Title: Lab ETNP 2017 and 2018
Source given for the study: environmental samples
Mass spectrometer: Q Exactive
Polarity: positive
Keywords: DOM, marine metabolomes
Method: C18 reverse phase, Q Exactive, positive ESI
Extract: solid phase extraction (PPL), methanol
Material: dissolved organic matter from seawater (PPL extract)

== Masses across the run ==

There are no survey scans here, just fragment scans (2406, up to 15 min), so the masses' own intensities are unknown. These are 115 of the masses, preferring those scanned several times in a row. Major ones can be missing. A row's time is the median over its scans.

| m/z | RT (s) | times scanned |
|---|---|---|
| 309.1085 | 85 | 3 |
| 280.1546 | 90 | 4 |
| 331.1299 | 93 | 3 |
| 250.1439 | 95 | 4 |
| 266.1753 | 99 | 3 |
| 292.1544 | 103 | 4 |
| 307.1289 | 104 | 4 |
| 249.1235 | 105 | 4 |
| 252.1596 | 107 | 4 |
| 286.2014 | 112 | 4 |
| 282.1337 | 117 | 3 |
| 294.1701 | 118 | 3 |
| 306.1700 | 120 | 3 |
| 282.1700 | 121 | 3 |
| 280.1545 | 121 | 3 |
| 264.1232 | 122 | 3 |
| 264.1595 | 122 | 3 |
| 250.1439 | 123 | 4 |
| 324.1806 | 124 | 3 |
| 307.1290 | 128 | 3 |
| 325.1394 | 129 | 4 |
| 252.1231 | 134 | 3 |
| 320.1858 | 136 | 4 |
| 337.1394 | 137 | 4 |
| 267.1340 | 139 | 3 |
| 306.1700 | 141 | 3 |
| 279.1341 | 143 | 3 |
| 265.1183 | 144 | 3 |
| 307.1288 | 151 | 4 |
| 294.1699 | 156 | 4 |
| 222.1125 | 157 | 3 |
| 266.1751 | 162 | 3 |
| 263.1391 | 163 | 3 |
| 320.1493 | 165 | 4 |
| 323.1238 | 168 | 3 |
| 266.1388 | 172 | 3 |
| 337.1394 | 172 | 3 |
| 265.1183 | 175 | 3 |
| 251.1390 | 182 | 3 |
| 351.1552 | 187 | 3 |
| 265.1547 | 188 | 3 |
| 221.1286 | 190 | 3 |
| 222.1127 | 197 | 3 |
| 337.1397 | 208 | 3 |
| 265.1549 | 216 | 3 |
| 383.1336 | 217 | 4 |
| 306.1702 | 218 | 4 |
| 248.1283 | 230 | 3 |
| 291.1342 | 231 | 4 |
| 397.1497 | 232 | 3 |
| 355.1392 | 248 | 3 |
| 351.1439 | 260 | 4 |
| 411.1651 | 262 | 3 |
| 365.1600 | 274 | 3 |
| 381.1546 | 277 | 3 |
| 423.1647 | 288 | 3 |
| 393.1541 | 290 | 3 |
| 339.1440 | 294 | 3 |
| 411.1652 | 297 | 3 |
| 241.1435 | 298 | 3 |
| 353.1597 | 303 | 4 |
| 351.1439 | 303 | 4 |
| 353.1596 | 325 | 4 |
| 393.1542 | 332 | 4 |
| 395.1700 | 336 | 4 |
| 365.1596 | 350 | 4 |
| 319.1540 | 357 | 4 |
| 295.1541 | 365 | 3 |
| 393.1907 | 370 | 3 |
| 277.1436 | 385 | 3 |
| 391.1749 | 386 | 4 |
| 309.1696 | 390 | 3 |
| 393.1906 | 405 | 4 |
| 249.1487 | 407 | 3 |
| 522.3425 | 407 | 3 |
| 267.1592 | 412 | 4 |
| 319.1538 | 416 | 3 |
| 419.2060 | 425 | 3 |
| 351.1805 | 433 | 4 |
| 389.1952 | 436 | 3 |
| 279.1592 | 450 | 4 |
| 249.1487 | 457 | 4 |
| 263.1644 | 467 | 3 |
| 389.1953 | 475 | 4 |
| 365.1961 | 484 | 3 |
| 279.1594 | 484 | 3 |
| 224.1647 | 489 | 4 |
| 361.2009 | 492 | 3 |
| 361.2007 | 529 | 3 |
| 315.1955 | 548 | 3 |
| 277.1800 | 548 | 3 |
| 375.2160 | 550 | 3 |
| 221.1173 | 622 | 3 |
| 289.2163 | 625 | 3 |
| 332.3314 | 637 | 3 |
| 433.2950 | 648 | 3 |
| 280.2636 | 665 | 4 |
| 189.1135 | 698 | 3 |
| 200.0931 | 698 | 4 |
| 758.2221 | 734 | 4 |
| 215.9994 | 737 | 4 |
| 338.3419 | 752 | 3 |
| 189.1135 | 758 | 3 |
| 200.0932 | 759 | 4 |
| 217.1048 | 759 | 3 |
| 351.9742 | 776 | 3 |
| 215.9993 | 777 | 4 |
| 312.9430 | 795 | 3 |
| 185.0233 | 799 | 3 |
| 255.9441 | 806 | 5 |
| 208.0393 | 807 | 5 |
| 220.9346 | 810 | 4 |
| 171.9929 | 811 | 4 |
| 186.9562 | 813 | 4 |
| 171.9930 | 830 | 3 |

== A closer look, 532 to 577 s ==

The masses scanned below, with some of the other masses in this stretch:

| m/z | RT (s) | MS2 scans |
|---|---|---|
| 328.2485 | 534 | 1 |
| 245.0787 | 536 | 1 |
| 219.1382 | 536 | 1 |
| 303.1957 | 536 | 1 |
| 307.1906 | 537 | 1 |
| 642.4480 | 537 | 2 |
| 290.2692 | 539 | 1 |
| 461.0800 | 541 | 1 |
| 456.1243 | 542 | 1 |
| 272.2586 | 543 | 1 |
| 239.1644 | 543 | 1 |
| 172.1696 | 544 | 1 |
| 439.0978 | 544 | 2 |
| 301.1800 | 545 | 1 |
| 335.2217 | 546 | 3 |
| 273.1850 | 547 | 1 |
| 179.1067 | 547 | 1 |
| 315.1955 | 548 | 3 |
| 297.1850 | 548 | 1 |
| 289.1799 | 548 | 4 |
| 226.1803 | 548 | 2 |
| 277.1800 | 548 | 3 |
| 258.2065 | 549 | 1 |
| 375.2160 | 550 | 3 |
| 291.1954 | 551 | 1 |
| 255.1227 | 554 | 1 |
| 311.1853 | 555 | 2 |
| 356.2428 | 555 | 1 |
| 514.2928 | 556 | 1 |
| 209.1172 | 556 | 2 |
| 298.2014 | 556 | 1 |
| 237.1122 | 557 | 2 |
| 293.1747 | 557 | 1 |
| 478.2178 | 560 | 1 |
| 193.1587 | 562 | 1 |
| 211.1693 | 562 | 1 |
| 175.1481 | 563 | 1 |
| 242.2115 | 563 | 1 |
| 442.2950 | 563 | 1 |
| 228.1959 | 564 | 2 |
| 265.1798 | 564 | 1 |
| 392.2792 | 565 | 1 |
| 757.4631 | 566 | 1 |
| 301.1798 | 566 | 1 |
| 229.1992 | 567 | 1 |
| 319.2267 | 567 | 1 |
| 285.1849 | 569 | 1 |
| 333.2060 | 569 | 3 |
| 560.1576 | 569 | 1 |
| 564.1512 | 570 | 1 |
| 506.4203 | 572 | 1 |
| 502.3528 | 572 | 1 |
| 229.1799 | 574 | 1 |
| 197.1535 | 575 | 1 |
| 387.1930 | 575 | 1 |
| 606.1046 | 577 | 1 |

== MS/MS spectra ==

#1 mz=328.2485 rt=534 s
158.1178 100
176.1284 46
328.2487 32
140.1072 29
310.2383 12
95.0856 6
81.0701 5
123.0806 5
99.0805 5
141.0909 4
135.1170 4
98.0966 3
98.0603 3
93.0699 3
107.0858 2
C18H33NO4, [M+H]+: CC(C)CC1NC(=O)CCCCCCCC(C)OC(=O)CC1O or an isomer (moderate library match).
Peak assignments:
  107.0858 = C8H11+
  123.0806 = C8H11O+
  135.1170 = C10H15+
  140.1072 = C8H14NO+
  158.1178 = C8H16NO2+
  176.1284 = C8H18NO3+
  310.2383 = C18H32NO3+ (H2O lost)
  328.2487 = precursor

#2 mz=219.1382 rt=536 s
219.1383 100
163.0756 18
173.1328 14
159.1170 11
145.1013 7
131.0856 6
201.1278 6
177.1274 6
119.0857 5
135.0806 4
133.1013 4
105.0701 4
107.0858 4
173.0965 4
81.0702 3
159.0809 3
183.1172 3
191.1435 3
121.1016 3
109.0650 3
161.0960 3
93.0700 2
The ion is C14H19O2+.
Peak assignments:
  81.0702 = C6H9+
  93.0700 = C7H9+
  105.0701 = C8H9+
  107.0858 = C8H11+
  109.0650 = C7H9O+
  119.0857 = C9H11+
  131.0856 = C10H11+ (C4H8O2 lost)
  135.0806 = C9H11O+ (C5H8O lost)
  159.0809 = C11H11O+ (C3H8O lost)
  159.1170 = C12H15+ (C2H4O2 lost)
  161.0960 = C11H13O+ (C3H6O lost)
  163.0756 = C10H11O2+ (C4H8 lost)
  173.0965 = C12H13O+ (C2H6O lost)
  173.1328 = C13H17+ (CH2O2 lost)
  177.1274 = C12H17O+ (C2H2O lost)
  183.1172 = C14H15+ (2 H2O lost)
  191.1435 = C13H19O+ (CO lost)
  201.1278 = C14H17O+ (H2O lost)
  219.1383 = precursor

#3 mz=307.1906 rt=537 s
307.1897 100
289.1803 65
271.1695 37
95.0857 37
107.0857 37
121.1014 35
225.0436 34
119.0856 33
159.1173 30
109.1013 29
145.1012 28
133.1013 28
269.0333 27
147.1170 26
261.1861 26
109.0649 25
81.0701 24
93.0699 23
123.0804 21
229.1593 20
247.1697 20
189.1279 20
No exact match. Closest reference: Dihydroartemisinin, CC1CCC2C(C)C(O)OC3OC4(C)CCC1C32OO4 ([M+H-2H2O]+ 249.1485), shifted by +58.0419 (+C3H6O). Ion formula C18H27O4+. The link is tentative.
Peak assignments:
  81.0701 = C6H9+
  93.0699 = C7H9+
  95.0857 = C7H11+
  107.0857 = C8H11+
  109.0649 = C7H9O+
  119.0856 = C9H11+
  123.0804 = C8H11O+
  147.1170 = C11H15+
  189.1279 = C13H17O+
  229.1593 = C16H21O+ (C2H6O3 lost)
  247.1697 = C16H23O2+ (C2H4O2 lost)
  261.1861 = C17H25O2+ (CH2O2 lost)
  271.1695 = C18H23O2+ (2 H2O lost)
  289.1803 = C18H25O3+ (H2O lost)
  307.1897 = precursor

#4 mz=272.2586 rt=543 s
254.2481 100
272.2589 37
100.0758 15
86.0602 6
C16H34NO2+; most likely C16H33NO2 as [M+H]+. No structure assigned.
Ranked candidates for C16H33NO2 [M+H]+:
  CCCCCCCCCCCCN1CCOC(O)C1 (in silico) 0.11
  not listed 0.89
Peak assignments:
  86.0602 = C4H8NO+
  100.0758 = C5H10NO+
  254.2481 = C16H32NO+ (H2O lost)
  272.2589 = precursor

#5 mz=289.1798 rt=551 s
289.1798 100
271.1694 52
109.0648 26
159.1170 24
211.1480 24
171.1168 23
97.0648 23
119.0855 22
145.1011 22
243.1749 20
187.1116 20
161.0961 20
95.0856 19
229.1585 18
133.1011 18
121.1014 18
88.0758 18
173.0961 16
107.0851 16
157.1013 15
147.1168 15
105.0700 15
The ion is C18H25O3+.
Ranked candidates:
  CC12CCC3C(CCC4=CC(=O)CC43C)C1CCC(=O)O2 as [M+H]+ 0.06
  CC12CCC3C(CCC4(O)OC(=O)CCC34C)C1CCC2=O as [M+H-H2O]+ 0.04
  CC(=O)C=CC=C(C)C=CC1=C(C)C(=O)C(O)CC1(C)C as [M+H]+ 0.04
  CC12CCC3C(CCC45CC(=O)CCC34O5)C1CCC2=O as [M+H]+ 0.03
  not listed 0.83
Peak assignments:
  95.0856 = C7H11+
  97.0648 = C6H9O+
  105.0700 = C8H9+
  107.0851 = C8H11+
  109.0648 = C7H9O+
  119.0855 = C9H11+
  147.1168 = C11H15+
  157.1013 = C12H13+
  159.1170 = C12H15+
  161.0961 = C11H13O+
  171.1168 = C13H15+
  173.0961 = C12H13O+
  187.1116 = C13H15O+
  211.1480 = C16H19+ (C2H6O3 lost)
  229.1585 = C16H21O+ (C2H4O2 lost)
  243.1749 = C17H23O+ (CH2O2 lost)
  271.1694 = C18H23O2+ (H2O lost)
  289.1798 = precursor

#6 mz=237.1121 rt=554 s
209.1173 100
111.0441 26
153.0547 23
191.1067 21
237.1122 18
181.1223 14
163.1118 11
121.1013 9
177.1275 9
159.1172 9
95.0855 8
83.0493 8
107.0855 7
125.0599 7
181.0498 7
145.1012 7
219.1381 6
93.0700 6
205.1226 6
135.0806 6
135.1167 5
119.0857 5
The ion is C13H17O4+.
Peak assignments:
  83.0493 = C5H7O+
  93.0700 = C7H9+
  95.0855 = C7H11+
  107.0855 = C8H11+
  111.0441 = C6H7O2+
  119.0857 = C9H11+
  125.0599 = C7H9O2+
  135.0806 = C9H11O+
  135.1167 = C10H15+
  153.0547 = C8H9O3+ (C5H8O lost)
  159.1172 = C12H15+ (CH2O4 lost)
  163.1118 = C11H15O+ (C2H2O3 lost)
  181.0498 = C9H9O4+ (C4H8 lost)
  181.1223 = C11H17O2+ (C2O2 lost)
  191.1067 = C12H15O2+ (CH2O2 lost)
  209.1173 = C12H17O3+ (CO lost)
  237.1122 = precursor

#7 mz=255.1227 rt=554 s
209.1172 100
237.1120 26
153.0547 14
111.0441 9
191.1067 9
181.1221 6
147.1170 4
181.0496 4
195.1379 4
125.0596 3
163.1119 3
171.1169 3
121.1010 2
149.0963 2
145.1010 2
The ion is C13H19O5+.
Peak assignments:
  111.0441 = C6H7O2+
  147.1170 = C11H15+
  153.0547 = C8H9O3+
  181.1221 = C11H17O2+ (C2H2O3 lost)
  191.1067 = C12H15O2+ (CH2O2 + H2O lost)
  209.1172 = C12H17O3+ (CH2O2 lost)
  237.1120 = C13H17O4+ (H2O lost)

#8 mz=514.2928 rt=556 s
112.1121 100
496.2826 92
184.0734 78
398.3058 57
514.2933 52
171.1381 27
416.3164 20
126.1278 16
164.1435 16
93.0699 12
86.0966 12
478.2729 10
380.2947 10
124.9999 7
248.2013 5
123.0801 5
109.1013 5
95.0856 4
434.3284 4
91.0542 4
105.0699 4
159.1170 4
[M+H]+ of LPC 18:5, C26H44NO7P (rule-based lipid annotation). Double-bond position and branching are not determined.
Peak assignments:
  86.0966 = C5H12N+
  91.0542 = C7H7+
  93.0699 = C7H9+
  95.0856 = C7H11+
  105.0699 = C8H9+
  109.1013 = C8H13+
  112.1121 = C7H14N+
  123.0801 = C8H11O+
  124.9999 = C2H6O4P+
  126.1278 = C8H16N+
  164.1435 = C11H18N+
  171.1381 = C10H19O2+
  184.0734 = C5H15NO4P+
  248.2013 = C16H26NO+
  416.3164 = C26H42NO3+ (H3PO4 lost)
  478.2729 = C26H41NO5P+ (2 H2O lost)
  496.2826 = C26H43NO6P+ (H2O lost)
  514.2933 = precursor

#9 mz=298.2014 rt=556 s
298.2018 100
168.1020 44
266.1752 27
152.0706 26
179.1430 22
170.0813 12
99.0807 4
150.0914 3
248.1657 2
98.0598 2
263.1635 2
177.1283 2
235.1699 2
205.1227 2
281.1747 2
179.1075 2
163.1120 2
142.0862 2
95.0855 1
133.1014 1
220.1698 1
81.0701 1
The ion is C16H28NO4+.
Peak assignments:
  98.0598 = C5H8NO+
  99.0807 = C6H11O+
  150.0914 = C9H12NO+
  152.0706 = C8H10NO2+
  168.1020 = C9H14NO2+
  170.0813 = C8H12NO3+
  177.1283 = C12H17O+
  179.1430 = C12H19O+
  235.1699 = C15H23O2+ (CH5NO2 lost)
  248.1657 = C15H22NO2+
  263.1635 = C16H23O3+ (H2O + NH3 lost)
  266.1752 = C15H24NO3+ (CH4O lost)
  298.2018 = precursor

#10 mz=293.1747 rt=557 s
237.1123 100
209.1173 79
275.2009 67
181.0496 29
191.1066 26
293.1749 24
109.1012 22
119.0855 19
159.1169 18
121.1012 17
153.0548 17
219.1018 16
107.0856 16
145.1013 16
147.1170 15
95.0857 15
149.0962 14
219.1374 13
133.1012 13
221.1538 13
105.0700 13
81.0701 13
The ion is C17H25O4+.
Peak assignments:
  81.0701 = C6H9+
  95.0857 = C7H11+
  105.0700 = C8H9+
  107.0856 = C8H11+
  109.1012 = C8H13+
  119.0855 = C9H11+
  147.1170 = C11H15+
  149.0962 = C10H13O+
  153.0548 = C8H9O3+
  159.1169 = C12H15+
  181.0496 = C9H9O4+
  191.1066 = C12H15O2+
  209.1173 = C12H17O3+ (C5H8O lost)
  219.1018 = C13H15O3+ (C4H10O lost)
  219.1374 = C14H19O2+ (C3H6O2 lost)
  221.1538 = C14H21O2+ (C3H4O2 lost)
  237.1123 = C13H17O4+ (C4H8 lost)
  293.1749 = precursor

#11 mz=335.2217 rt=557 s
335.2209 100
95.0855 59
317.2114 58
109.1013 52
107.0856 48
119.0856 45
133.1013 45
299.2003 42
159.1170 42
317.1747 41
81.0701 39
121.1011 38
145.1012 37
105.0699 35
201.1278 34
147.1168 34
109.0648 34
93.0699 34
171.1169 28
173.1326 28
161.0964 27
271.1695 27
The ion is C20H31O4+.
Peak assignments:
  81.0701 = C6H9+
  93.0699 = C7H9+
  95.0855 = C7H11+
  105.0699 = C8H9+
  107.0856 = C8H11+
  109.0648 = C7H9O+
  109.1013 = C8H13+
  119.0856 = C9H11+
  147.1168 = C11H15+
  159.1170 = C12H15+
  161.0964 = C11H13O+
  171.1169 = C13H15+
  173.1326 = C13H17+
  201.1278 = C14H17O+
  271.1695 = C18H23O2+
  299.2003 = C20H27O2+ (2 H2O lost)
  317.2114 = C20H29O3+ (H2O lost)
  335.2209 = precursor

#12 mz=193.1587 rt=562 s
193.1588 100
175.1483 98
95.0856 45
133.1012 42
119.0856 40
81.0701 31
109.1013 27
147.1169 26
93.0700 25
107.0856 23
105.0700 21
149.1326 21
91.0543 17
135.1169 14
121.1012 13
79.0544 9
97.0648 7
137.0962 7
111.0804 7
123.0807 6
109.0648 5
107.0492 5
The ion is C13H21O+. Possibly formed in the source.
Peak assignments:
  79.0544 = C6H7+
  81.0701 = C6H9+
  91.0543 = C7H7+
  93.0700 = C7H9+
  95.0856 = C7H11+ (C6H10O lost)
  97.0648 = C6H9O+ (C7H12 lost)
  105.0700 = C8H9+ (C5H12O lost)
  107.0492 = C7H7O+ (C6H14 lost)
  107.0856 = C8H11+ (C5H10O lost)
  109.0648 = C7H9O+ (C6H12 lost)
  109.1013 = C8H13+ (C5H8O lost)
  111.0804 = C7H11O+ (C6H10 lost)
  119.0856 = C9H11+ (C4H10O lost)
  123.0807 = C8H11O+ (C5H10 lost)
  135.1169 = C10H15+ (C3H6O lost)
  137.0962 = C9H13O+ (C4H8 lost)
  147.1169 = C11H15+ (C2H6O lost)
  149.1326 = C11H17+ (C2H4O lost)
  175.1483 = C13H19+ (H2O lost)
  193.1588 = precursor

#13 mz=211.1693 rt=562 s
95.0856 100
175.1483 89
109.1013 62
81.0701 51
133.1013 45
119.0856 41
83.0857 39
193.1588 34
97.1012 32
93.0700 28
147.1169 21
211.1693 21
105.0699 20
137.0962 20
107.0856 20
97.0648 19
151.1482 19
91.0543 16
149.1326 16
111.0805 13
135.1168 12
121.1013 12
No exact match. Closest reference: 3-hydroxylauric acid, CCCCCCCCCC(O)CC(=O)O ([M+H-H2O]+ 199.1693), shifted by +12.0000 (+C). That gives C13H23O2+. The link is tentative.
Peak assignments:
  81.0701 = C6H9+
  83.0857 = C6H11+
  91.0543 = C7H7+
  93.0700 = C7H9+
  95.0856 = C7H11+
  97.0648 = C6H9O+
  97.1012 = C7H13+
  105.0699 = C8H9+
  107.0856 = C8H11+
  109.1013 = C8H13+
  111.0805 = C7H11O+
  135.1168 = C10H15+ (C3H8O2 lost)
  137.0962 = C9H13O+ (C4H10O lost)
  147.1169 = C11H15+
  149.1326 = C11H17+ (C2H6O2 lost)
  151.1482 = C11H19+ (C2H4O2 lost)
  175.1483 = C13H19+ (2 H2O lost)
  193.1588 = C13H21O+ (H2O lost)
  211.1693 = precursor

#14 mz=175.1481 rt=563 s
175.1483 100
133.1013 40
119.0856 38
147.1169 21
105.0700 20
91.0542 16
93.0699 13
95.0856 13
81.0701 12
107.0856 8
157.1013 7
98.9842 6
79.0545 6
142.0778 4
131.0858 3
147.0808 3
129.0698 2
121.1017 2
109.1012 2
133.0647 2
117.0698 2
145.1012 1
The ion is C13H19+.
Ranked candidates for C13H20O [M+H-H2O]+:
  2,5,5-trimethyl-1,3,6,7-tetrahydronaphthalen-2-ol, CC1(O)CC=C2C(=CCCC2(C)C)C1 0.12
  CC1=CC2=CC(O)CC(C)(C)C2CC1 (in silico) 0.03
  not listed 0.85
Peak assignments:
  79.0545 = C6H7+ (C7H12 lost)
  81.0701 = C6H9+ (C7H10 lost)
  91.0542 = C7H7+ (C6H12 lost)
  93.0699 = C7H9+ (C6H10 lost)
  95.0856 = C7H11+ (C6H8 lost)
  105.0700 = C8H9+ (C5H10 lost)
  107.0856 = C8H11+ (C5H8 lost)
  109.1012 = C8H13+ (C5H6 lost)
  117.0698 = C9H9+ (C4H10 lost)
  119.0856 = C9H11+ (C4H8 lost)
  131.0858 = C10H11+ (C3H8 lost)
  147.1169 = C11H15+ (C2H4 lost)
  175.1483 = precursor

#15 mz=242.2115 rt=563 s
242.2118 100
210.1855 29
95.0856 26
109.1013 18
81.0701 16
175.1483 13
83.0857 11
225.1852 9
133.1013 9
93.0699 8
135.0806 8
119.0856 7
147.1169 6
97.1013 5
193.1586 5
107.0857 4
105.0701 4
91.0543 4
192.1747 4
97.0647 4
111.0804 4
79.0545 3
The ion is C14H28NO2+.
Peak assignments:
  79.0545 = C6H7+
  81.0701 = C6H9+
  83.0857 = C6H11+
  91.0543 = C7H7+
  93.0699 = C7H9+
  95.0856 = C7H11+
  97.0647 = C6H9O+
  97.1013 = C7H13+
  105.0701 = C8H9+
  107.0857 = C8H11+
  109.1013 = C8H13+
  111.0804 = C7H11O+
  119.0856 = C9H11+
  147.1169 = C11H15+
  175.1483 = C13H19+
  192.1747 = C13H22N+
  193.1586 = C13H21O+
  210.1855 = C13H24NO+ (CH4O lost)
  225.1852 = C14H25O2+ (NH3 lost)
  242.2118 = precursor

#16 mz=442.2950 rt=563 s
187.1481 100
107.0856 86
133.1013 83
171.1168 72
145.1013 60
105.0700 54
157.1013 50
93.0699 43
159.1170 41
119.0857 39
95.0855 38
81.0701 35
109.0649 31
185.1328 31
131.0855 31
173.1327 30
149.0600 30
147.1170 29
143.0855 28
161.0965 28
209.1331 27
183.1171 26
The ion is C27H40NO4+.
Peak assignments:
  81.0701 = C6H9+
  93.0699 = C7H9+
  95.0855 = C7H11+
  105.0700 = C8H9+
  107.0856 = C8H11+
  109.0649 = C7H9O+
  119.0857 = C9H11+
  131.0855 = C10H11+
  143.0855 = C11H11+
  147.1170 = C11H15+
  149.0600 = C9H9O2+
  157.1013 = C12H13+
  159.1170 = C12H15+
  161.0965 = C11H13O+
  171.1168 = C13H15+
  173.1327 = C13H17+
  183.1171 = C14H15+
  185.1328 = C14H17+
  187.1481 = C14H19+
  209.1331 = C16H17+

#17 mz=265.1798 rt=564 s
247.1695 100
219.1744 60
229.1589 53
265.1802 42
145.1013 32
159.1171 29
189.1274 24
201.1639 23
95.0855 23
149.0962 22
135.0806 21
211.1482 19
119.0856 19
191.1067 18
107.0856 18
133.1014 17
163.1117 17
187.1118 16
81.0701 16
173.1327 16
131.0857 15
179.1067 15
C16H25O3+; most likely C16H24O3 as [M+H]+. No structure assigned.
Peak assignments:
  81.0701 = C6H9+
  95.0855 = C7H11+
  107.0856 = C8H11+
  119.0856 = C9H11+
  131.0857 = C10H11+
  135.0806 = C9H11O+
  149.0962 = C10H13O+
  159.1171 = C12H15+
  163.1117 = C11H15O+
  173.1327 = C13H17+ (C3H8O3 lost)
  179.1067 = C11H15O2+ (C5H10O lost)
  187.1118 = C13H15O+
  189.1274 = C13H17O+ (C3H8O2 lost)
  191.1067 = C12H15O2+ (C4H10O lost)
  201.1639 = C15H21+ (CH2O2 + H2O lost)
  211.1482 = C16H19+ (3 H2O lost)
  219.1744 = C15H23O+ (CH2O2 lost)
  229.1589 = C16H21O+ (2 H2O lost)
  247.1695 = C16H23O2+ (H2O lost)
  265.1802 = precursor

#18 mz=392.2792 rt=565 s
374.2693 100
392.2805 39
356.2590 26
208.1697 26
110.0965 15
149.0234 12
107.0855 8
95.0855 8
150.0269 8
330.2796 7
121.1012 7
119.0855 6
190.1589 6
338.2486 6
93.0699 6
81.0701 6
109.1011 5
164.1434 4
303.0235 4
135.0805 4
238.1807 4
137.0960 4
The ion is C23H38NO4+.
Peak assignments:
  81.0701 = C6H9+
  93.0699 = C7H9+
  95.0855 = C7H11+
  107.0855 = C8H11+
  109.1011 = C8H13+
  110.0965 = C7H12N+
  119.0855 = C9H11+
  135.0805 = C9H11O+
  149.0234 = C8H5O3+
  164.1434 = C11H18N+
  190.1589 = C13H20N+
  208.1697 = C13H22NO+
  330.2796 = C22H36NO+ (CH2O3 lost)
  338.2486 = C23H32NO+ (3 H2O lost)
  356.2590 = C23H34NO2+ (2 H2O lost)
  374.2693 = C23H36NO3+ (H2O lost)
  392.2805 = precursor

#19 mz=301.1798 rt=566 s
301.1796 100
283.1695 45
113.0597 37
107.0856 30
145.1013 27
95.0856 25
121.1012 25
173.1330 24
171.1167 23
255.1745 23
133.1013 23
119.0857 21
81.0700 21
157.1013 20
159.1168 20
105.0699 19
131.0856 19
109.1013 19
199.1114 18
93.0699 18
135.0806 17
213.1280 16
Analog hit: Iloprost | CC#CCC(C)C(O)C=CC1C(O)CC2CC(=CCCCC(=O)O)CC21 | [M+H-H2O]+ | delta -42.0470 | -C3H6. Ion formula C19H25O3+. The formula is firmer than the structure.
Peak assignments:
  81.0700 = C6H9+
  93.0699 = C7H9+
  95.0856 = C7H11+
  105.0699 = C8H9+
  107.0856 = C8H11+
  109.1013 = C8H13+
  119.0857 = C9H11+
  131.0856 = C10H11+
  135.0806 = C9H11O+
  157.1013 = C12H13+
  159.1168 = C12H15+
  171.1167 = C13H15+
  283.1695 = C19H23O2+ (H2O lost)
  301.1796 = precursor

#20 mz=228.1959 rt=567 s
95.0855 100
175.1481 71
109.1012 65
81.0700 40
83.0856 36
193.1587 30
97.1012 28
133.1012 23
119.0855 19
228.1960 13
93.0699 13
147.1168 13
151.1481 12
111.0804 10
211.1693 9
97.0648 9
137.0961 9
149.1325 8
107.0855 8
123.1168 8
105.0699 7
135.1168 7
The ion is C13H26NO2+. Likely class: Fatty Acyls.
Peak assignments:
  81.0700 = C6H9+
  83.0856 = C6H11+
  93.0699 = C7H9+
  95.0855 = C7H11+
  97.0648 = C6H9O+
  97.1012 = C7H13+
  105.0699 = C8H9+
  107.0855 = C8H11+
  109.1012 = C8H13+
  111.0804 = C7H11O+
  119.0855 = C9H11+
  123.1168 = C9H15+
  135.1168 = C10H15+
  147.1168 = C11H15+
  149.1325 = C11H17+
  151.1481 = C11H19+ (C2H7NO2 lost)
  175.1481 = C13H19+ (2 H2O + NH3 lost)
  193.1587 = C13H21O+ (H2O + NH3 lost)
  211.1693 = C13H23O2+ (NH3 lost)
  228.1960 = precursor

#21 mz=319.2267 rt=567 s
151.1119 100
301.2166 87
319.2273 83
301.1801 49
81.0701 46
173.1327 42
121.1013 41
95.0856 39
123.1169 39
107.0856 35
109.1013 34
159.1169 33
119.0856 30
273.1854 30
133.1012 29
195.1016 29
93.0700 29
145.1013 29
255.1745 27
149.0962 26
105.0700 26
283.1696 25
The ion is C20H31O3+.
Peak assignments:
  81.0701 = C6H9+
  93.0700 = C7H9+
  95.0856 = C7H11+
  105.0700 = C8H9+
  107.0856 = C8H11+
  109.1013 = C8H13+
  119.0856 = C9H11+
  123.1169 = C9H15+
  149.0962 = C10H13O+
  151.1119 = C10H15O+
  159.1169 = C12H15+
  173.1327 = C13H17+
  195.1016 = C11H15O3+
  255.1745 = C18H23O+
  273.1854 = C18H25O2+ (C2H6O lost)
  301.2166 = C20H29O2+ (H2O lost)
  319.2273 = precursor

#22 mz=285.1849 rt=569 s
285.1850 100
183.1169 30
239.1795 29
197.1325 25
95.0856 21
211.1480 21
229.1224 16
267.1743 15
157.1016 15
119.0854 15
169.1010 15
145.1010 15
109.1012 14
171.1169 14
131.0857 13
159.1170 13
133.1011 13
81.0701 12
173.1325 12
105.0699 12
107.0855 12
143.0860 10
The ion is C19H25O2+.
Peak assignments:
  81.0701 = C6H9+
  95.0856 = C7H11+
  105.0699 = C8H9+
  107.0855 = C8H11+
  109.1012 = C8H13+
  119.0854 = C9H11+
  131.0857 = C10H11+
  143.0860 = C11H11+
  157.1016 = C12H13+
  159.1170 = C12H15+
  169.1010 = C13H13+
  171.1169 = C13H15+
  173.1325 = C13H17+
  183.1169 = C14H15+
  197.1325 = C15H17+ (C4H8O2 lost)
  211.1480 = C16H19+ (C3H6O2 lost)
  229.1224 = C15H17O2+ (C4H8 lost)
  239.1795 = C18H23+ (CH2O2 lost)
  267.1743 = C19H23O+ (H2O lost)
  285.1850 = precursor

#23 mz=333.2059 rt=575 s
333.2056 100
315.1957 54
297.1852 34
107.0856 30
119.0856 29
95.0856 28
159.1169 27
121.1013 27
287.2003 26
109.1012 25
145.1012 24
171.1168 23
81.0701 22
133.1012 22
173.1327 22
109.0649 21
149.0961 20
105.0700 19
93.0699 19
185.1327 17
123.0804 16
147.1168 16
Level 3: related to the [M+H]+ ion of 3,8,12,16-tetramethyl-7,18-dioxatricyclo[13.3.0.06,8]octadeca-2,11,15-trien-17-one, CC1=CCCC2(C)OC2CCC(C)=CC2OC(=O)C(C)=C2CC1, with +O (+15.9949 Da). That gives C20H28O4 ([M+H]+). The link is tentative.
Peak assignments:
  81.0701 = C6H9+
  93.0699 = C7H9+
  95.0856 = C7H11+
  105.0700 = C8H9+
  107.0856 = C8H11+
  109.0649 = C7H9O+
  109.1012 = C8H13+
  119.0856 = C9H11+
  123.0804 = C8H11O+
  147.1168 = C11H15+
  149.0961 = C10H13O+
  159.1169 = C12H15+
  171.1168 = C13H15+
  173.1327 = C13H17+
  185.1327 = C14H17+
  287.2003 = C19H27O2+ (CH2O2 lost)
  297.1852 = C20H25O2+ (2 H2O lost)
  315.1957 = C20H27O3+ (H2O lost)
  333.2056 = precursor

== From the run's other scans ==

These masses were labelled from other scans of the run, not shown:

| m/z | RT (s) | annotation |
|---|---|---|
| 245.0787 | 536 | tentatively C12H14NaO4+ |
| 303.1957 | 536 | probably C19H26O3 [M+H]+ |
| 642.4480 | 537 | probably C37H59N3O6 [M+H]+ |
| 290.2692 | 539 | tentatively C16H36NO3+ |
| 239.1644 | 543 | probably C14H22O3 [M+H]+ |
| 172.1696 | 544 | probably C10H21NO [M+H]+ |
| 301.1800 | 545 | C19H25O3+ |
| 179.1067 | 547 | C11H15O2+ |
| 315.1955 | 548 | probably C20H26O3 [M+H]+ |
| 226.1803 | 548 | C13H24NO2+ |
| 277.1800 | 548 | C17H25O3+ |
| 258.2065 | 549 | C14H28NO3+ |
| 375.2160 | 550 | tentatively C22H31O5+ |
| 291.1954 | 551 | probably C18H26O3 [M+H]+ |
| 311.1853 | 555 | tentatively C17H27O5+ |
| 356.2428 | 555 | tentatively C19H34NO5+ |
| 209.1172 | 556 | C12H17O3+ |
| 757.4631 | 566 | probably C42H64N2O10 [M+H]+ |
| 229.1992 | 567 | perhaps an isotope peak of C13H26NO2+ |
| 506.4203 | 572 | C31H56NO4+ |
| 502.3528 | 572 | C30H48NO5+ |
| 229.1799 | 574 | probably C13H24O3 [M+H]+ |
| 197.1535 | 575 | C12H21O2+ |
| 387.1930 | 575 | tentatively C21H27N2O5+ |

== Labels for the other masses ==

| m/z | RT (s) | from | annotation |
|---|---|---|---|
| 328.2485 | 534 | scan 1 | tentatively CC(C)CC1NC(=O)CCCCCCCC(C)OC(=O)CC1O or an isomer, C18H33NO4 [M+H]+ |
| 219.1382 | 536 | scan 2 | C14H19O2+ |
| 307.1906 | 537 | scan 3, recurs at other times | C18H27O4+ (perhaps background, or a peak's tail) |
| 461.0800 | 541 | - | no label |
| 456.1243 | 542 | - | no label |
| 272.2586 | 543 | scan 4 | probably C16H33NO2 [M+H]+ |
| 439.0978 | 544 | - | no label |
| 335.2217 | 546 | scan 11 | C20H31O4+ |
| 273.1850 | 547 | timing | probably [M+H-H2O]+ of the molecule that gives 291.1954 (C18H26O3) |
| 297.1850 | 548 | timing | probably [M+H-H2O]+ of the molecule that gives 315.1955 (C20H26O3) |
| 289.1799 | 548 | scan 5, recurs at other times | C18H25O3+ (perhaps background, or a peak's tail) |
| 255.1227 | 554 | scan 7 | C13H19O5+ |
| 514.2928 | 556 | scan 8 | LPC 18:5, C26H44NO7P [M+H]+ |
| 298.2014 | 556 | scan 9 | C16H28NO4+ |
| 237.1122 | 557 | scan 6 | C13H17O4+ |
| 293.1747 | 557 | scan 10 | C17H25O4+ |
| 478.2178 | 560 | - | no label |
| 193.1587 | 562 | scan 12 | C13H21O+ |
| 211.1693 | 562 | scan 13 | C13H23O2+ |
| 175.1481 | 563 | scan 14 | C13H19+ |
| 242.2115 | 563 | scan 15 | C14H28NO2+ |
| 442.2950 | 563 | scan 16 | C27H40NO4+ |
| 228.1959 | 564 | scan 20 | C13H26NO2+ |
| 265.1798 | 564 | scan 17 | probably C16H24O3 [M+H]+ |
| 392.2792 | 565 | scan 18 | C23H38NO4+ |
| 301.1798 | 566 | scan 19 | C19H25O3+ |
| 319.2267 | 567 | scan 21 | C20H31O3+ |
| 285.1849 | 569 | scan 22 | C19H25O2+ |
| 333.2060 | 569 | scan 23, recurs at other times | probably C20H28O4 [M+H]+ (perhaps background, or a peak's tail) |
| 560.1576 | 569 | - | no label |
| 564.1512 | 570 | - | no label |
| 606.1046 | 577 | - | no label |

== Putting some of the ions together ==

- At 548 s, 2 masses probably come from one molecule, C20H26O3: 315.1955 [M+H]+ and 297.1850 [M+H-H2O]+.
- At 551 s, 2 masses probably come from one molecule, C18H26O3: 291.1954 [M+H]+ and 273.1850 [M+H-H2O]+.